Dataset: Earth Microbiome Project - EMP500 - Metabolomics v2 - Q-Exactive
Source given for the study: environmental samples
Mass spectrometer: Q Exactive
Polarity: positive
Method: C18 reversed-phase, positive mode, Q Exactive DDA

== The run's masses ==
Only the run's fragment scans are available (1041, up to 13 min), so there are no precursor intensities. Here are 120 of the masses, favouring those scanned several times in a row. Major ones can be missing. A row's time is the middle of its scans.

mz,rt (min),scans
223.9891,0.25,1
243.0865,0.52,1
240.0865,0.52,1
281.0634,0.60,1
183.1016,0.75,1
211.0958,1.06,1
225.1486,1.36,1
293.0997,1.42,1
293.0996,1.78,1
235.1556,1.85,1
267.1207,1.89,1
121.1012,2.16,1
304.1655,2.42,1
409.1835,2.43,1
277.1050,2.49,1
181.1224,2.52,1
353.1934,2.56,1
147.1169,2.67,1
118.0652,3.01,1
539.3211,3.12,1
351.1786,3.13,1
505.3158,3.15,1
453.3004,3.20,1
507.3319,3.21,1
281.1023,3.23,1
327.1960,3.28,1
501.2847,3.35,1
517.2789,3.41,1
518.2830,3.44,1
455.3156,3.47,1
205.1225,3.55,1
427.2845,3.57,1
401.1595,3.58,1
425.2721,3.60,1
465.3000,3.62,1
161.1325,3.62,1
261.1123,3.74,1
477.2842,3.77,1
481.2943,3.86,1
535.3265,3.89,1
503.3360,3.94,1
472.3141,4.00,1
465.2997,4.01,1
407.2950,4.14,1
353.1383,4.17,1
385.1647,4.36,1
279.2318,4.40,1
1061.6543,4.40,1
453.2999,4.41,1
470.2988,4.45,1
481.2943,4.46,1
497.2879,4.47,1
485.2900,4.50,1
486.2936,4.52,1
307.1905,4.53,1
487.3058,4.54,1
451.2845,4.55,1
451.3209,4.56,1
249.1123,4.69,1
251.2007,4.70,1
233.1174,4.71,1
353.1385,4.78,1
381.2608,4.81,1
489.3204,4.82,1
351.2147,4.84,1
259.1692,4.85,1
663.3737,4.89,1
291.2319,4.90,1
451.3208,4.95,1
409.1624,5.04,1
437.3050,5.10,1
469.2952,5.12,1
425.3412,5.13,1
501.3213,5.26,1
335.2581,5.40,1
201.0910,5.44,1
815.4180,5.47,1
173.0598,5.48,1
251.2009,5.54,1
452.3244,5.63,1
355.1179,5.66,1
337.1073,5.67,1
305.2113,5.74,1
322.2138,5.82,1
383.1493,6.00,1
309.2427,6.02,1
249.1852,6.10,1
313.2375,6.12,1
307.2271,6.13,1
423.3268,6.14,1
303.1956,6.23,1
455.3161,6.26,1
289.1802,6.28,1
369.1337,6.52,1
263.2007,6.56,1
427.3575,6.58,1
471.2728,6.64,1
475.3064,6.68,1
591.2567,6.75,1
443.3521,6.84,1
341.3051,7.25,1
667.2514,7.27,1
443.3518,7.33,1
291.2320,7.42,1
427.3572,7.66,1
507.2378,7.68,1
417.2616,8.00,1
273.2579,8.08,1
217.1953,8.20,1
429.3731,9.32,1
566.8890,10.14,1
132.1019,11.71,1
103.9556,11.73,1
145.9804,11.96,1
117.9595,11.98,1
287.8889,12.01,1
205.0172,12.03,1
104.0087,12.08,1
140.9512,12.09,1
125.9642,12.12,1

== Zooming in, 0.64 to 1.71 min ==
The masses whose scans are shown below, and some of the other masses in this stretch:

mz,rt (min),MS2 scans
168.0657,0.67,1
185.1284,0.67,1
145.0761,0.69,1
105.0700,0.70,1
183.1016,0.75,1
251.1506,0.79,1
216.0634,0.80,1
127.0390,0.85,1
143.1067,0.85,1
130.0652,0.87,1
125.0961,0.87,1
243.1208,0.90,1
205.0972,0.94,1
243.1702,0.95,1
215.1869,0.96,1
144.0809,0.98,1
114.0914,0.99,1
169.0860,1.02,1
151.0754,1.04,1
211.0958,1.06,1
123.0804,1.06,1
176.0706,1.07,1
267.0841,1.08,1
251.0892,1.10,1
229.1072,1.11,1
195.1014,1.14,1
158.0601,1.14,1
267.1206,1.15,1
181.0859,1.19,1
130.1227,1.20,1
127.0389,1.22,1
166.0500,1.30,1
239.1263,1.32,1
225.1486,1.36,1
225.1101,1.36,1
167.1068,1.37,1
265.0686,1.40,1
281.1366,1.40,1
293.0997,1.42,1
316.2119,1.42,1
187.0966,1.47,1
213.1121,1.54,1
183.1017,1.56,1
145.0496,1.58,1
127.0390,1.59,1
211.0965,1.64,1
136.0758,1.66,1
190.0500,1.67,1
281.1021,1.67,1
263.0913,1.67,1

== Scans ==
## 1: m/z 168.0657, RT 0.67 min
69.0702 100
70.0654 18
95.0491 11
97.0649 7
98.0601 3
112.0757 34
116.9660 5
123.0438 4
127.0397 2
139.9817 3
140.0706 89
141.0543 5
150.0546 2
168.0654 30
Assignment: Ion formula C8H10NO3+; adduct and structure open.
Assigned peaks: 69.0702 C5H9+; 70.0654 C4H8N+; 95.0491 C6H7O+; 97.0649 C6H9O+; 112.0757 C6H10NO+; 140.0706 C7H10NO2+; 141.0543 C7H9O3+; 168.0654 C8H10NO3+ precursor

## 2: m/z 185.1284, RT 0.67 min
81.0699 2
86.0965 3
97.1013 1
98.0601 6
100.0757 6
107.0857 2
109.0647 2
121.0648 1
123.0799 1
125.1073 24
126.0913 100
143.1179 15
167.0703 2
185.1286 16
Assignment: Ion formula C9H17N2O2+; adduct and structure open. Class: Pyrrolidines.
Assigned peaks: 98.0601 C5H8NO+; 100.0757 C5H10NO+; 125.1073 C7H13N2+; 126.0913 C7H12NO+; 143.1179 C7H15N2O+; 185.1286 C9H17N2O2+ precursor

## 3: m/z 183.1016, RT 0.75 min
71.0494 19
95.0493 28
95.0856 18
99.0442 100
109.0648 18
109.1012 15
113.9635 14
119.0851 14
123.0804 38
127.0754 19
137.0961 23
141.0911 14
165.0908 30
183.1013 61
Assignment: Ion formula C10H15O3+; adduct and structure open.
Assigned peaks: 71.0494 C4H7O+; 95.0493 C6H7O+; 95.0856 C7H11+; 99.0442 C5H7O2+; 109.0648 C7H9O+; 109.1012 C8H13+; 119.0851 C9H11+; 123.0804 C8H11O+; 127.0754 C7H11O2+; 137.0961 C9H13O+; 141.0911 C8H13O2+; 165.0908 C10H13O2+; 183.1013 C10H15O3+ precursor

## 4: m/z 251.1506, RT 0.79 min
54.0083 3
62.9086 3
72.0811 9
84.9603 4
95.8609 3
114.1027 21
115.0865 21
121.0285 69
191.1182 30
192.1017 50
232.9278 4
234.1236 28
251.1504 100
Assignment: Ion C12H19N4O2+, likely [M+H]+ of C12H18N4O2; structure open.
Ranked candidates for C12H18N4O2 [M+H]+: N-[4-(diaminomethylideneamino)butyl]-4-hydroxybenzamide, NC(N)=NCCCCNC(=O)c1ccc(O)cc1, p=21%; none of these, p=79%
Assigned peaks: 72.0811 C4H10N+; 114.1027 C5H12N3+; 115.0865 C5H11N2O+; 121.0285 C7H5O2+; 191.1182 C11H15N2O+; 192.1017 C11H14NO2+; 234.1236 C12H16N3O2+; 251.1504 C12H19N4O2+ precursor

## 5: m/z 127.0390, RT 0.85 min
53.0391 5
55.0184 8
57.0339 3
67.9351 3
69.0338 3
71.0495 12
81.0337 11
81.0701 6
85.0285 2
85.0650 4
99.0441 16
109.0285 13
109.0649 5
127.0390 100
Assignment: Ion formula C6H7O3+; adduct and structure open. Class: Pyrans.
Assigned peaks: 53.0391 C4H5+; 55.0184 C3H3O+; 57.0339 C3H5O+; 69.0338 C4H5O+; 71.0495 C4H7O+; 81.0337 C5H5O+; 85.0285 C4H5O2+; 99.0441 C5H7O2+; 109.0285 C6H5O2+; 127.0390 C6H7O3+ precursor

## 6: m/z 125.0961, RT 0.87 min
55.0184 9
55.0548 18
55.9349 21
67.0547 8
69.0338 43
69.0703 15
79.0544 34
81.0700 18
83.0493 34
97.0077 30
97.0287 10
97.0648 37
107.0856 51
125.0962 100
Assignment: Ion formula C8H13O+; adduct and structure open.
Assigned peaks: 55.0184 C3H3O+; 55.0548 C4H7+; 67.0547 C5H7+; 69.0338 C4H5O+; 69.0703 C5H9+; 79.0544 C6H7+; 81.0700 C6H9+; 83.0493 C5H7O+; 97.0648 C6H9O+; 107.0856 C8H11+; 125.0962 C8H13O+ precursor

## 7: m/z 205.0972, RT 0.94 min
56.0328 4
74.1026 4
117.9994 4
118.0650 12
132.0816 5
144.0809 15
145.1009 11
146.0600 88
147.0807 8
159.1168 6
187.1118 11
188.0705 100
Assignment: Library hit: Tryptophan; C11H12N2O2; [M+H]+; NC(Cc1c[nH]c2ccccc12)C(=O)O. The spectrum does not separate it from O=C(O)CNCc1c[nH]c2ccccc12. Class: Indoles and derivatives.
Assigned peaks: 118.0650 C8H8N+; 132.0816 C9H10N+; 144.0809 C10H10N+; 146.0600 C9H8NO+; 188.0705 C11H10NO2+

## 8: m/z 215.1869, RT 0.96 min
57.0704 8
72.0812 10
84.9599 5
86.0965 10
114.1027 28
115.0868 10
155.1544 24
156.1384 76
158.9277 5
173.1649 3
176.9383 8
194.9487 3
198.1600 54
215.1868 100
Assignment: Ion C10H23N4O+, likely [M+H]+ of C10H22N4O; structure open.
Ranked candidates for C10H22N4O [M+H]+: CC(C)CC(=O)NCCCCNC(=N)N (in silico), p=10%; N-[4-(diaminomethylideneamino)butyl]pentanamide, CCCCC(=O)NCCCCNC(=N)N (in silico), p=3%; none of these, p=87%
Assigned peaks: 57.0704 C4H9+; 72.0812 C4H10N+; 86.0965 C5H12N+; 114.1027 C5H12N3+; 115.0868 C5H11N2O+; 155.1544 C9H19N2+; 156.1384 C9H18NO+; 198.1600 C10H20N3O+; 215.1868 C10H23N4O+ precursor

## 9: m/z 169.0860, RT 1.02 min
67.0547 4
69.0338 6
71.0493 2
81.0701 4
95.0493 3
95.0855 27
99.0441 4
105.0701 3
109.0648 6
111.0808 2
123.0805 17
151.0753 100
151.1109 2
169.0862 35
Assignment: Ion C9H13O3+, likely [M+H]+ of C9H12O3; structure open.
Ranked candidates for C9H12O3 [M+H]+: Epoxyoxophorone, CC1(C)CC(=O)C2OC2(C)C1=O, p=18%; none of these, p=82%
Assigned peaks: 69.0338 C4H5O+; 95.0855 C7H11+; 99.0441 C5H7O2+; 109.0648 C7H9O+; 123.0805 C8H11O+; 151.0753 C9H11O2+; 169.0862 C9H13O3+ precursor

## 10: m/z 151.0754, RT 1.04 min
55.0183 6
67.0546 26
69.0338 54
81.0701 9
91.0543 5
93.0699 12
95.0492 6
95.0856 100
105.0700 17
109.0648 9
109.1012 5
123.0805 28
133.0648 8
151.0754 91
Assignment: Elutes with scan 9, and together they fit one molecule, C9H12O3, as [M+H]+ there and [M+H-H2O]+ here. So this ion is probably C9H11O2+.
Assigned peaks: 55.0183 C3H3O+; 67.0546 C5H7+; 69.0338 C4H5O+; 81.0701 C6H9+; 91.0543 C7H7+; 93.0699 C7H9+; 95.0492 C6H7O+; 95.0856 C7H11+; 105.0700 C8H9+; 109.0648 C7H9O+; 123.0805 C8H11O+; 133.0648 C9H9O+; 151.0754 C9H11O2+ precursor

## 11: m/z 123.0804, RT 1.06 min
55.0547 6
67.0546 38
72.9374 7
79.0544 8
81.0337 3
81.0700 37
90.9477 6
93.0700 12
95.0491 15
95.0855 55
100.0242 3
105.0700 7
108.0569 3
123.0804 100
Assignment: Ion formula C8H11O+; adduct and structure open.
Assigned peaks: 55.0547 C4H7+; 67.0546 C5H7+; 79.0544 C6H7+; 81.0337 C5H5O+; 81.0700 C6H9+; 93.0700 C7H9+; 95.0491 C6H7O+; 95.0855 C7H11+; 105.0700 C8H9+; 123.0804 C8H11O+ precursor

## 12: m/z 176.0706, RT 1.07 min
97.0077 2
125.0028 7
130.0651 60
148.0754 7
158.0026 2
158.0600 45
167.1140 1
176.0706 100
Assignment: Ion C10H10NO2+, likely [M+H]+ of C10H9NO2; structure open.
Assigned peaks: 130.0651 C9H8N+; 148.0754 C9H10NO+; 158.0600 C10H8NO+; 176.0706 C10H10NO2+ precursor

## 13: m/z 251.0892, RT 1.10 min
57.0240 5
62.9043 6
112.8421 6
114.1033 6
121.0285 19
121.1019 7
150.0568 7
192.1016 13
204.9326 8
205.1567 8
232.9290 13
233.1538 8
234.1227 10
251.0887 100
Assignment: Tentative composition C11H16NaO5+. This ion alone may not settle the call.

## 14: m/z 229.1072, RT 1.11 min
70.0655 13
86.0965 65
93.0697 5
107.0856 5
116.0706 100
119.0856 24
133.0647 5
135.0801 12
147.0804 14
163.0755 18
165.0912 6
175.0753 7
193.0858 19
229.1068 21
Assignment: Precursor loses 2 H2O to 193.0858. By mass alone: 165.0912 C10H13O2+, 135.0801 C9H11O+, 119.0856 C9H11+, 107.0856 C8H11+, 93.0697 C7H9+, 86.0965 C5H12N+, 70.0655 C4H8N+.

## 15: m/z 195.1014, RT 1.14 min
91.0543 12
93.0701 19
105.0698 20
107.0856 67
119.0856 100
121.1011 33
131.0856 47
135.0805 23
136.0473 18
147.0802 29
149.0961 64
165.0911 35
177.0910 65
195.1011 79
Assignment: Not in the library, but it fragments like Terrecyclic Acid (C=C1C(=O)CC2C3CCC(C(=O)O)C12CC3(C)C) offset by -54.0470 = -C4H6. (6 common, 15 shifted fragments) Ion C11H15O3+, neutral C11H14O3. The scaffold is a hypothesis.
Assigned peaks: 91.0543 C7H7+; 93.0701 C7H9+; 105.0698 C8H9+; 107.0856 C8H11+; 119.0856 C9H11+; 135.0805 C9H11O+; 147.0802 C10H11O+; 149.0961 C10H13O+; 165.0911 C10H13O2+; 177.0910 C11H13O2+; 195.1011 C11H15O3+ precursor

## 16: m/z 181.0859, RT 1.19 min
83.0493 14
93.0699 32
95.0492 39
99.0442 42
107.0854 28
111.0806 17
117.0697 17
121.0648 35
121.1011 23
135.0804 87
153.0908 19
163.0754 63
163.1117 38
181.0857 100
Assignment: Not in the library, but it fragments like Hydroxyphenyllactic acid (O=C(O)C(O)Cc1ccc(O)cc1) offset by -1.9793 = +CH2 -O. 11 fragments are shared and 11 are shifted. Likely C10H12O3, observed as [M+H]+. The formula is firmer than the structure.
Assigned peaks: 83.0493 C5H7O+; 93.0699 C7H9+; 95.0492 C6H7O+; 107.0854 C8H11+; 111.0806 C7H11O+; 117.0697 C9H9+; 121.0648 C8H9O+; 135.0804 C9H11O+; 163.0754 C10H11O2+; 181.0857 C10H13O3+ precursor

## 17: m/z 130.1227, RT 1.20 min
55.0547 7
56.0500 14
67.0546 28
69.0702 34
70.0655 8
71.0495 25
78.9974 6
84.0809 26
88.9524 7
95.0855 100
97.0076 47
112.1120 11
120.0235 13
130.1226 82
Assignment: Ion formula C7H16NO+; adduct and structure open.
Assigned peaks: 55.0547 C4H7+; 56.0500 C3H6N+; 67.0546 C5H7+; 69.0702 C5H9+; 70.0655 C4H8N+; 71.0495 C4H7O+; 84.0809 C5H10N+; 95.0855 C7H11+; 112.1120 C7H14N+; 130.1226 C7H16NO+ precursor

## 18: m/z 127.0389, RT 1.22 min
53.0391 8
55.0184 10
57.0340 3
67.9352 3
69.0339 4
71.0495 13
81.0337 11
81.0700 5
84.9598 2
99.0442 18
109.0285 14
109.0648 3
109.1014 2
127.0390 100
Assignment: Ion formula C6H7O3+; adduct and structure open.
Assigned peaks: 53.0391 C4H5+; 55.0184 C3H3O+; 57.0340 C3H5O+; 69.0339 C4H5O+; 71.0495 C4H7O+; 81.0337 C5H5O+; 99.0442 C5H7O2+; 109.0285 C6H5O2+; 127.0390 C6H7O3+ precursor

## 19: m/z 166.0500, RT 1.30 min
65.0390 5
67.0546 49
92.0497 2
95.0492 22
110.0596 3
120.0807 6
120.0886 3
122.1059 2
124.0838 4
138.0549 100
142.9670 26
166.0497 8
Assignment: Ion formula C8H8NO3+; adduct and structure open.
Assigned peaks: 65.0390 C5H5+; 67.0546 C5H7+; 95.0492 C6H7O+; 138.0549 C7H8NO2+; 166.0497 C8H8NO3+ precursor

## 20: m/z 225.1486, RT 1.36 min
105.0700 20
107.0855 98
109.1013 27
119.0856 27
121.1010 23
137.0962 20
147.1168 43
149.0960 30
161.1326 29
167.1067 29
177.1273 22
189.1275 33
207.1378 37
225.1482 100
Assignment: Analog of 7-methylidene-10-oxo-4-propan-2-ylundec-5-enoic acid (C=C(C=CC(CCC(=O)O)C(C)C)CCC(C)=O); mass difference -28.0313, -C2H4. (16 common, 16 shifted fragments) So [M+H]+ of C13H20O3. The scaffold is a hypothesis.
Assigned peaks: 105.0700 C8H9+; 107.0855 C8H11+; 109.1013 C8H13+; 119.0856 C9H11+; 137.0962 C9H13O+; 149.0960 C10H13O+; 167.1067 C10H15O2+; 177.1273 C12H17O+; 189.1275 C13H17O+; 207.1378 C13H19O2+; 225.1482 C13H21O3+ precursor

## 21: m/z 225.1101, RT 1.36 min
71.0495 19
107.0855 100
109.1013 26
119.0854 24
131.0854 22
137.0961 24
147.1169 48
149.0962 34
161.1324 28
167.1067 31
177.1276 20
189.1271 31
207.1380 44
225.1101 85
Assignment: Tentative composition C10H18NaO4+. The call may need more than this one scan.
Assigned peaks: 71.0495 C4H7O+; 107.0855 C8H11+; 109.1013 C8H13+; 119.0854 C9H11+; 137.0961 C9H13O+; 149.0962 C10H13O+; 167.1067 C10H15O2+; 225.1101 C10H18NaO4+ precursor

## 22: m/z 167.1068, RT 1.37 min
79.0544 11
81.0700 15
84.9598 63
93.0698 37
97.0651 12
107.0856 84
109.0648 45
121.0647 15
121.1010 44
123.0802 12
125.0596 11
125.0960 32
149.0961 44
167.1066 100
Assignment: Ion formula C10H15O2+; adduct and structure open.
Assigned peaks: 79.0544 C6H7+; 81.0700 C6H9+; 93.0698 C7H9+; 97.0651 C6H9O+; 107.0856 C8H11+; 109.0648 C7H9O+; 121.0647 C8H9O+; 123.0802 C8H11O+; 125.0596 C7H9O2+; 125.0960 C8H13O+; 149.0961 C10H13O+; 167.1066 C10H15O2+ precursor

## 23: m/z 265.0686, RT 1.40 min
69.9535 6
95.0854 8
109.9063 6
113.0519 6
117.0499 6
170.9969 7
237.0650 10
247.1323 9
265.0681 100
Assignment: Tentative composition C11H14NaO6+. This ion alone may not settle the call.

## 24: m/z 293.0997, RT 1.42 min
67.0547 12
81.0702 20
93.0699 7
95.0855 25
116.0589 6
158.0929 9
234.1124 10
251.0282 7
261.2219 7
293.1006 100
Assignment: Tentative composition C13H18NaO6+.
Assigned peaks: 67.0547 C5H7+; 81.0702 C6H9+; 93.0699 C7H9+; 95.0855 C7H11+; 293.1006 C13H18NaO6+ precursor

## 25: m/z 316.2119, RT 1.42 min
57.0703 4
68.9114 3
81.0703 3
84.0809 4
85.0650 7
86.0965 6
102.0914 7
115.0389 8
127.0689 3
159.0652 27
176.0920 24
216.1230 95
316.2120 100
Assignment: Tentatively COC(=O)CCC(=O)OCCN1C(C)(C)CC(O)CC1(C)C (C16H29NO5, [M+H]+).
Ranked candidates for C16H29NO5 [M+H]+: COC(=O)CCC(=O)OCCN1C(C)(C)CC(O)CC1(C)C, p=65%; C=C(CC(=O)OC)OOCCN1C(C)(C)CC(O)CC1(C)C, p=6%; COC(=O)CCC(=O)OCCN1C(C)(C)CCC(O)C1(C)C, p=3%; none of these, p=26%
Assigned peaks: 57.0703 C4H9+; 84.0809 C5H10N+; 85.0650 C5H9O+; 86.0965 C5H12N+; 102.0914 C5H12NO+; 115.0389 C5H7O3+; 159.0652 C7H11O4+; 176.0920 C7H14NO4+; 216.1230 C10H18NO4+; 316.2120 C16H30NO5+ precursor

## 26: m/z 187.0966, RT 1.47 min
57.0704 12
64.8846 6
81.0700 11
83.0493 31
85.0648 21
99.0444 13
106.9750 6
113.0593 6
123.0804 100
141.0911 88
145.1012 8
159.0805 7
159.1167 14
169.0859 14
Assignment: Ion C9H15O4+, likely [M+H]+ of C9H14O4; structure open.
Assigned peaks: 57.0704 C4H9+; 81.0700 C6H9+; 83.0493 C5H7O+; 85.0648 C5H9O+; 99.0444 C5H7O2+; 113.0593 C6H9O2+; 123.0804 C8H11O+; 141.0911 C8H13O2+; 169.0859 C9H13O3+

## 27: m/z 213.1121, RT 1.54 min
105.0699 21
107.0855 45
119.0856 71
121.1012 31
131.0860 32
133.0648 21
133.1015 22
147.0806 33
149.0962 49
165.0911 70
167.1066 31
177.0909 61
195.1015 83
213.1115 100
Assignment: Ion C11H17O4+, likely [M+H]+ of C11H16O4; structure open.
Assigned peaks: 105.0699 C8H9+; 107.0855 C8H11+; 119.0856 C9H11+; 133.0648 C9H9O+; 147.0806 C10H11O+; 149.0962 C10H13O+; 165.0911 C10H13O2+; 167.1066 C10H15O2+; 177.0909 C11H13O2+; 195.1015 C11H15O3+; 213.1115 C11H17O4+ precursor

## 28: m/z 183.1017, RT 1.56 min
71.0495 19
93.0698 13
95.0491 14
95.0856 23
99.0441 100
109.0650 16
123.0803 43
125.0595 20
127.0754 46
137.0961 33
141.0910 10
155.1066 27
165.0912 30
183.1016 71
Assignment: Ion formula C10H15O3+; adduct and structure open.
Assigned peaks: 71.0495 C4H7O+; 93.0698 C7H9+; 95.0491 C6H7O+; 95.0856 C7H11+; 99.0441 C5H7O2+; 109.0650 C7H9O+; 123.0803 C8H11O+; 125.0595 C7H9O2+; 127.0754 C7H11O2+; 137.0961 C9H13O+; 141.0910 C8H13O2+; 155.1066 C9H15O2+; 165.0912 C10H13O2+; 183.1016 C10H15O3+ precursor

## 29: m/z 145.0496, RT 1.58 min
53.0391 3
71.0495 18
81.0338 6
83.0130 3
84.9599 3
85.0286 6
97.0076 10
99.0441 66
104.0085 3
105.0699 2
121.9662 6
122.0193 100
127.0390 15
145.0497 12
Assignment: Ion formula C6H9O4+; adduct and structure open.

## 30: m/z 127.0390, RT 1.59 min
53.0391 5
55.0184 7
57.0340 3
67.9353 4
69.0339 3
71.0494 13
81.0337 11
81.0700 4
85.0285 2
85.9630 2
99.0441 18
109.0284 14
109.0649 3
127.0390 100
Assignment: Ion formula C6H7O3+; adduct and structure open. Class: Pyrans.
Assigned peaks: 53.0391 C4H5+; 55.0184 C3H3O+; 57.0340 C3H5O+; 69.0339 C4H5O+; 71.0494 C4H7O+; 81.0337 C5H5O+; 85.0285 C4H5O2+; 99.0441 C5H7O2+; 109.0284 C6H5O2+; 127.0390 C6H7O3+ precursor

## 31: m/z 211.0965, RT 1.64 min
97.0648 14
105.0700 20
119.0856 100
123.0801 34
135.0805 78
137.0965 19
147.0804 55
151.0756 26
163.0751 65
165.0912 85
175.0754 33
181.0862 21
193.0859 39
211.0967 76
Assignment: Ion formula C11H15O4+; adduct and structure open.
Assigned peaks: 97.0648 C6H9O+; 105.0700 C8H9+; 119.0856 C9H11+; 123.0801 C8H11O+; 135.0805 C9H11O+; 137.0965 C9H13O+; 147.0804 C10H11O+; 151.0756 C9H11O2+; 163.0751 C10H11O2+; 165.0912 C10H13O2+; 175.0754 C11H11O2+; 181.0862 C10H13O3+; 193.0859 C11H13O3+; 211.0967 C11H15O4+ precursor

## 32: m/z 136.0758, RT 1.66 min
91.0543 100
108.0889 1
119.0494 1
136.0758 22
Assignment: Ion formula C8H10NO+; adduct and structure open.
Assigned peaks: 91.0543 C7H7+; 136.0758 C8H10NO+ precursor

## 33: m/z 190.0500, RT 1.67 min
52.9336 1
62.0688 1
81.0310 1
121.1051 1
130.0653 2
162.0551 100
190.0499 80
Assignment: [M+H]+ of C10H7NO3, probably Kynurenic acid, O=C(O)c1cc(=O)c2ccccc2[nH]1. Class: Quinolines and derivatives.
Ranked candidates for C10H7NO3 [M+H]+: Kynurenic acid, O=C(O)c1cc(=O)c2ccccc2[nH]1, p=76%; 8-hydroxy-2-quinolinecarboxylic acid, O=C(O)c1ccc2cccc(O)c2n1, p=5%; none of these, p=19%
Assigned peaks: 162.0551 C9H8NO2+; 190.0499 C10H8NO3+ precursor

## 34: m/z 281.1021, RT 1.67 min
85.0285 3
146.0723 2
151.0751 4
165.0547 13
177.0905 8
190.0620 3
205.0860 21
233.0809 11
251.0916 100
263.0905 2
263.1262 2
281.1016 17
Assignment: Ion formula C14H17O6+; adduct and structure open. This ion alone may not settle the call.
Assigned peaks: 165.0547 C9H9O3+; 177.0905 C11H13O2+; 205.0860 C12H13O3+; 233.0809 C13H13O4+; 251.0916 C13H15O5+; 281.1016 C14H17O6+ precursor

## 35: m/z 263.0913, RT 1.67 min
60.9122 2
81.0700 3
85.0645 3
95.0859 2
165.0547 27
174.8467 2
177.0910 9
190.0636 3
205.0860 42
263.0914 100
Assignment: Ion formula C14H15O5+; adduct and structure open.
Assigned peaks: 81.0700 C6H9+; 85.0645 C5H9O+; 95.0859 C7H11+; 165.0547 C9H9O3+; 177.0910 C11H13O2+; 205.0860 C12H13O3+; 263.0914 C14H15O5+ precursor

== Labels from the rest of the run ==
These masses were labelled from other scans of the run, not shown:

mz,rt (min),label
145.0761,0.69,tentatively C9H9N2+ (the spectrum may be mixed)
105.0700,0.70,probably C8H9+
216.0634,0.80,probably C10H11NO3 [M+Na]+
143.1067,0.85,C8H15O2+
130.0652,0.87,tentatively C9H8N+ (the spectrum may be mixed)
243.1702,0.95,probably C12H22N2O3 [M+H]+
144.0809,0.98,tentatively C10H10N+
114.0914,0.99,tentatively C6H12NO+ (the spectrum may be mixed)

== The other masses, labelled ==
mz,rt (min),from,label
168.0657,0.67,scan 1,C8H10NO3+
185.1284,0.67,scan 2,C9H17N2O2+
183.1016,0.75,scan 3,C10H15O3+
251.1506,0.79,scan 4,probably C12H18N4O2 [M+H]+
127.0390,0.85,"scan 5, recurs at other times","C6H7O3+ (perhaps background, or a peak's tail)"
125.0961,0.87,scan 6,C8H13O+
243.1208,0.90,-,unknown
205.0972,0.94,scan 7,"putatively Tryptophan or an isomer, C11H12N2O2 [M+H]+"
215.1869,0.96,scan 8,probably C10H22N4O [M+H]+
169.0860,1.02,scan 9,probably C9H12O3 [M+H]+
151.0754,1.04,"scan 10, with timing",probably [M+H-H2O]+ of the molecule that gives 169.0860 (C9H12O3)
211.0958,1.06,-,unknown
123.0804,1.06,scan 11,C8H11O+
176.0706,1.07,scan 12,probably C10H9NO2 [M+H]+
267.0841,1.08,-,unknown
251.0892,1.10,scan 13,tentatively C11H16NaO5+
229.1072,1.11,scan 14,unknown
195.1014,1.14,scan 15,C11H15O3+
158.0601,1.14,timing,probably [M+H-H2O]+ of the molecule that gives 176.0706 (C10H9NO2)
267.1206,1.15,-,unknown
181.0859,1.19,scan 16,probably C10H12O3 [M+H]+
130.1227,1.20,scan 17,C7H16NO+
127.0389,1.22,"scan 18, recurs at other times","C6H7O3+ (perhaps background, or a peak's tail)"
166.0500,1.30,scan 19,C8H8NO3+
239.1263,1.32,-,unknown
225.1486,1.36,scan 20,probably C13H20O3 [M+H]+
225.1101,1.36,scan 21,tentatively C10H18NaO4+
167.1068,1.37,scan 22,C10H15O2+
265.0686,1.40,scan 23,tentatively C11H14NaO6+
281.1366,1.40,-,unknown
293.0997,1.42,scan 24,tentatively C13H18NaO6+
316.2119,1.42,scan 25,"tentatively COC(=O)CCC(=O)OCCN1C(C)(C)CC(O)CC1(C)C, C16H29NO5 [M+H]+, usually a lab contaminant"
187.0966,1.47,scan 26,probably C9H14O4 [M+H]+
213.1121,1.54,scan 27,probably C11H16O4 [M+H]+
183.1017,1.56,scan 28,C10H15O3+
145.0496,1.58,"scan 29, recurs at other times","probably C6H9O4+ (perhaps background, or a peak's tail)"
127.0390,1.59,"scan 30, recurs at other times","C6H7O3+ (perhaps background, or a peak's tail)"
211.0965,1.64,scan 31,C11H15O4+
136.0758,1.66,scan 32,C8H10NO+
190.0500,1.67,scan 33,"likely Kynurenic acid, C10H7NO3 [M+H]+"
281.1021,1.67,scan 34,probably C14H17O6+
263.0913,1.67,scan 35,C14H15O5+

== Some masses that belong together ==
- At 1.02 min, 2 masses probably come from one molecule, C9H12O3: 169.0860 [M+H]+ and 151.0754 [M+H-H2O]+.
- At 1.07 min, 2 masses probably come from one molecule, C10H9NO2: 176.0706 [M+H]+ and 158.0601 [M+H-H2O]+.